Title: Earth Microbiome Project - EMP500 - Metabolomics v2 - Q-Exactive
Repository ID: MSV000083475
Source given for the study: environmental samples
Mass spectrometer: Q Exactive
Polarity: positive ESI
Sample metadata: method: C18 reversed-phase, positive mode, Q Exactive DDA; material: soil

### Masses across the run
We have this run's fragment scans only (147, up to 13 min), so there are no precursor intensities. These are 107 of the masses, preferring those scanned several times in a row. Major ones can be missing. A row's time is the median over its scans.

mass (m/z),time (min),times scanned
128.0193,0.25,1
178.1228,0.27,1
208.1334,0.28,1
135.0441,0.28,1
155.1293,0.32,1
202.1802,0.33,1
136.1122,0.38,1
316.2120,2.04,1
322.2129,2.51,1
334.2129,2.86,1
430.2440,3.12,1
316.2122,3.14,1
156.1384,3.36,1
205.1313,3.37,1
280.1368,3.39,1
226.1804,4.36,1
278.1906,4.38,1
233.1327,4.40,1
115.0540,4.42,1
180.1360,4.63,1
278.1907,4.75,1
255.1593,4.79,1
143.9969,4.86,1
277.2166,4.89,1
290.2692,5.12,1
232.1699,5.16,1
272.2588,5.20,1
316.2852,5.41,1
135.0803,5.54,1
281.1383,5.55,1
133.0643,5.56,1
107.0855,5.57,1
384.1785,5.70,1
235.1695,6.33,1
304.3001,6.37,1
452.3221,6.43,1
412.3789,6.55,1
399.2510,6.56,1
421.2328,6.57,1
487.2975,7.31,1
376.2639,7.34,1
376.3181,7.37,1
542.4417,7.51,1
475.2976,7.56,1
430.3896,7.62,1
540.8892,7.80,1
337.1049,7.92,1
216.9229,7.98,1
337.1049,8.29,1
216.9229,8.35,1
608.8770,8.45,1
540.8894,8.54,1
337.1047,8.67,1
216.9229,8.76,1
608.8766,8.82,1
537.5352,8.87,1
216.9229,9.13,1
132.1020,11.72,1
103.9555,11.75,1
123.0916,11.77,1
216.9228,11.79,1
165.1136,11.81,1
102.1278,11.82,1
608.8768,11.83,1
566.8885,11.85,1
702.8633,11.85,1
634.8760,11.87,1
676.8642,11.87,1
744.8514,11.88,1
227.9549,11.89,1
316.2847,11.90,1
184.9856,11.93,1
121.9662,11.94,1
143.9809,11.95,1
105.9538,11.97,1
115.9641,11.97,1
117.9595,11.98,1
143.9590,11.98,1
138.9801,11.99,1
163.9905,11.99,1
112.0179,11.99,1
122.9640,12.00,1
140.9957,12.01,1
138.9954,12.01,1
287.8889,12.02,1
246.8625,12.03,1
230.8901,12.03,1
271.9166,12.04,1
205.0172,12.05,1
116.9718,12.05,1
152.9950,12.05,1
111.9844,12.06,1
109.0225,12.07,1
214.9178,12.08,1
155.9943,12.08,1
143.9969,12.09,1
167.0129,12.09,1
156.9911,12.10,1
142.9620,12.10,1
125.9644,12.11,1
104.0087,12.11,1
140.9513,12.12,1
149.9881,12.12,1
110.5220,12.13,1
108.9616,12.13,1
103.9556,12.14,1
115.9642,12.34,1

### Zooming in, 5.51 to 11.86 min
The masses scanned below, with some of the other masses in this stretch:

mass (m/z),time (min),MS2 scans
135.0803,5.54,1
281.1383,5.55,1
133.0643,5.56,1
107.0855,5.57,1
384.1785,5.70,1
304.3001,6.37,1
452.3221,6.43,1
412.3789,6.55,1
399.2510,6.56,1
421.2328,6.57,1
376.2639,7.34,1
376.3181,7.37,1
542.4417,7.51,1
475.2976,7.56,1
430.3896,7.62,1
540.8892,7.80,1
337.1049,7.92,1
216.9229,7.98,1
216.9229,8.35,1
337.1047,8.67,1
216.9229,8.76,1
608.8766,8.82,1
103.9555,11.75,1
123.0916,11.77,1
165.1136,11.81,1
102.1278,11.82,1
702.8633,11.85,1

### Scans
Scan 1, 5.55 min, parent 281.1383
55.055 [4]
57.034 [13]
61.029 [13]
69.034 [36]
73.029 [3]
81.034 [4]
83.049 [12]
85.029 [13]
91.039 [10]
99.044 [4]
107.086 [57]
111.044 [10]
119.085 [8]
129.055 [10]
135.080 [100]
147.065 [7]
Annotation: Composition C15H21O5+; not identified further.
Assigned peaks:
- 57.034: C3H5O+
- 61.029: C2H5O2+
- 69.034: C4H5O+
- 81.034: C5H5O+
- 83.049: C5H7O+
- 85.029: C4H5O2+
- 91.039: C3H7O3+
- 107.086: C8H11+
- 111.044: C6H7O2+
- 119.085: C9H11+
- 129.055: C6H9O3+
- 135.080: C9H11O+
- 147.065: C6H11O4+
Structure candidates for C15H22O6 [M+H-H2O]+, most likely first:
- Cc1ccc(C2OC(CO)C(O)C(C(O)CO)O2)cc1C: 0.27
- Cc1ccc(C2OCC(O)C(C(O)C(O)CO)O2)cc1C: 0.09
- Cc1ccc(C2OCC(O)C(C(O)C(O)CO)O2)c(C)c1: 0.07
- none of these: 0.57

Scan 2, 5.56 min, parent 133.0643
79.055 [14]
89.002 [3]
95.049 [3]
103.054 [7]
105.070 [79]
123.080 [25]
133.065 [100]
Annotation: Composition C9H9O+; not identified further. Likely class: Benzene and substituted derivatives.
Assigned peaks:
- 79.055: C6H7+
- 103.054: C8H7+
- 105.070: C8H9+
- 133.065: precursor

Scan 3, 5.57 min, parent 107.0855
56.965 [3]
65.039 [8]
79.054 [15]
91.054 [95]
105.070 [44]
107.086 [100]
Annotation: Composition C8H11+; not identified further.
Assigned peaks:
- 65.039: C5H5+
- 79.054: C6H7+
- 91.054: C7H7+
- 107.086: precursor

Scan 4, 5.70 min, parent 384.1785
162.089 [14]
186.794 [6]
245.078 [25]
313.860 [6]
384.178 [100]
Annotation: Composition C20H27NNaO5+; not identified further.
Assigned peaks:
- 162.089: C8H13NNaO+
- 245.078: C12H14NaO4+
- 384.178: precursor
Structure candidates for C20H27NO5 [M+Na]+, most likely first:
- CC(OC(=O)c1ccc(OCC2CCCO2)cc1)C(=O)NC1CCCC1: 0.12
- none of these: 0.88

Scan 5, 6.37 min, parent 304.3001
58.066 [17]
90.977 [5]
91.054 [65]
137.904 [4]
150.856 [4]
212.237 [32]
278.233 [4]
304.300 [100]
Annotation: Composition C21H38N+; not identified further.
Assigned peaks:
- 58.066: C3H8N+
- 91.054: C7H7+
- 212.237: C14H30N+
- 304.300: precursor

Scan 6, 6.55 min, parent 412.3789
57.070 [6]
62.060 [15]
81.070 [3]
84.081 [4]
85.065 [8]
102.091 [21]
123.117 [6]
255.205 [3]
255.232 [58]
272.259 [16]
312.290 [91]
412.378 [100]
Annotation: C25H50NO3+; most likely C25H49NO3 as [M+H]+. No structure assigned. Likely class: Fatty Acyls.
Assigned peaks:
- 57.070: C4H9+
- 62.060: C2H8NO+
- 84.081: C5H10N+
- 85.065: C5H9O+
- 102.091: C5H12NO+
- 123.117: C9H15+
- 255.232: C16H31O2+
- 272.259: C16H34NO2+
- 312.290: C19H38NO2+
- 412.378: precursor
Structure candidates for C25H49NO3 [M+H]+, most likely first:
- CCCCCCCCCCCCCC(=O)OCCN1C(C)(C)CC(O)CC1(C)C (in silico): 0.18
- none of these: 0.82

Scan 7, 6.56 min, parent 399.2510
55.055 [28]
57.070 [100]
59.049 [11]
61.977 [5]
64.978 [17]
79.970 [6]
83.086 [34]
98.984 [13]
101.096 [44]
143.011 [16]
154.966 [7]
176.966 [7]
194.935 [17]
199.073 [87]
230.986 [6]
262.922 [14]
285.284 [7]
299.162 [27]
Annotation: Tri(butoxyethyl)phosphate, CCCCOCCOP(=O)(OCCOCCCC)OCCOCCCC; C18H39O7P, [M+H]+. No standard was run.
Assigned peaks:
- 55.055: C4H7+
- 57.070: C4H9+
- 59.049: C3H7O+
- 83.086: C6H11+
- 98.984: H4O4P+
- 101.096: C6H13O+
- 143.011: C2H8O5P+
- 199.073: C6H16O5P+
- 299.162: C12H28O6P+
Structure candidates for C18H39O7P [M+H]+, most likely first:
- Tri(butoxyethyl)phosphate, CCCCOCCOP(=O)(OCCOCCCC)OCCOCCCC: 0.95
- none of these: 0.05

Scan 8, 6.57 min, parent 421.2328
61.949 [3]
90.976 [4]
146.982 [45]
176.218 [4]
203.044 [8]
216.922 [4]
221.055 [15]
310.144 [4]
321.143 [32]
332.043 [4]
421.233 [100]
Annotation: Appears at about the same time as scan 7, and together they fit one molecule, C18H39O7P, as [M+H]+ there and [M+Na]+ here. That would make the ion C18H39NaO7P+.
Assigned peaks:
- 146.982: C2H5NaO4P+
- 203.044: C6H13NaO4P+
- 221.055: C6H15NaO5P+
- 321.143: C12H27NaO6P+
- 421.233: precursor
Structure candidates for C18H39O7P [M+Na]+, most likely first:
- Tri(butoxyethyl)phosphate, CCCCOCCOP(=O)(OCCOCCCC)OCCOCCCC: 0.17
- none of these: 0.83

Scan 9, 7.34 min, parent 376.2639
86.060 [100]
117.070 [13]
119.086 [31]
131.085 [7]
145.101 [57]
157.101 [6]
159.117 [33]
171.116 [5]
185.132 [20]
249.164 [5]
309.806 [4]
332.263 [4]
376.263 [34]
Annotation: Best ion formula, uncertain: C26H34NO+.
Assigned peaks:
- 86.060: C4H8NO+
- 117.070: C9H9+
- 119.086: C9H11+
- 131.085: C10H11+
- 145.101: C11H13+
- 157.101: C12H13+
- 159.117: C12H15+
- 171.116: C13H15+
- 185.132: C14H17+
- 249.164: C19H21+
- 376.263: precursor

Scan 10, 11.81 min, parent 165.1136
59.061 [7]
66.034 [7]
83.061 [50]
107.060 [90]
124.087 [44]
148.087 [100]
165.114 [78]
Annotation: Composition C8H13N4+; not identified further.
Assigned peaks:
- 59.061: C2H7N2+
- 66.034: C4H4N+
- 83.061: C4H7N2+
- 107.060: C6H7N2+
- 124.087: C6H10N3+
- 148.087: C8H10N3+
- 165.114: precursor

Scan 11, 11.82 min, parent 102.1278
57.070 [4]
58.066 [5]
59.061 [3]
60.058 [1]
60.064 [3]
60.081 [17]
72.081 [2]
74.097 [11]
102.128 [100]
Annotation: Composition C6H16N+; not identified further. Likely class: Organonitrogen compounds.
Assigned peaks:
- 57.070: C4H9+
- 58.066: C3H8N+
- 60.081: C3H10N+
- 72.081: C4H10N+
- 74.097: C4H12N+
- 102.128: precursor

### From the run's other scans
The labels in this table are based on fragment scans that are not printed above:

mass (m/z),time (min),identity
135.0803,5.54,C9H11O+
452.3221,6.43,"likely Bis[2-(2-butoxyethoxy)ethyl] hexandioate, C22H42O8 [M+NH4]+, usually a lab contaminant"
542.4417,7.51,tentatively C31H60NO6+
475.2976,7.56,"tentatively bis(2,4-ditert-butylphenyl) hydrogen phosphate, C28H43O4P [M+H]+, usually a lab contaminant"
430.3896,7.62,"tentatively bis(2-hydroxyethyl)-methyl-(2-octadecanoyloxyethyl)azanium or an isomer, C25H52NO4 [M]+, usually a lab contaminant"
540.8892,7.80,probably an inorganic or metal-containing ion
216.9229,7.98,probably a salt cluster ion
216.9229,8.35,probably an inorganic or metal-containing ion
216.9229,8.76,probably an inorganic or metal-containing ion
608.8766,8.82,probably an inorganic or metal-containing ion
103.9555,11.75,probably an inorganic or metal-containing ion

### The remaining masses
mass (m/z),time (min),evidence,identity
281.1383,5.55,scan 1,C15H21O5+
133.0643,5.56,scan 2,C9H9O+
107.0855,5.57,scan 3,C8H11+
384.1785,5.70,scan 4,C20H27NNaO5+
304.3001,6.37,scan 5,C21H38N+
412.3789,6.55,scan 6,probably C25H49NO3 [M+H]+
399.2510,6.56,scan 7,"Tri(butoxyethyl)phosphate, C18H39O7P [M+H]+, usually a lab contaminant"
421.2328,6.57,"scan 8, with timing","probably [M+Na]+ of the molecule that gives 399.2510 (Tri(butoxyethyl)phosphate), usually a lab contaminant"
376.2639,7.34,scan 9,tentatively C26H34NO+
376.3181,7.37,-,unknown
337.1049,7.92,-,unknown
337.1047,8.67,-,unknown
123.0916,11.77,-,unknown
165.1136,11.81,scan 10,C8H13N4+
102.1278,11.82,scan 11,C6H16N+
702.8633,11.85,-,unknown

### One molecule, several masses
- At 6.56 min, 2 masses probably come from one molecule, Tri(butoxyethyl)phosphate (C18H39O7P), usually a lab contaminant: 399.2510 [M+H]+ and 421.2328 [M+Na]+.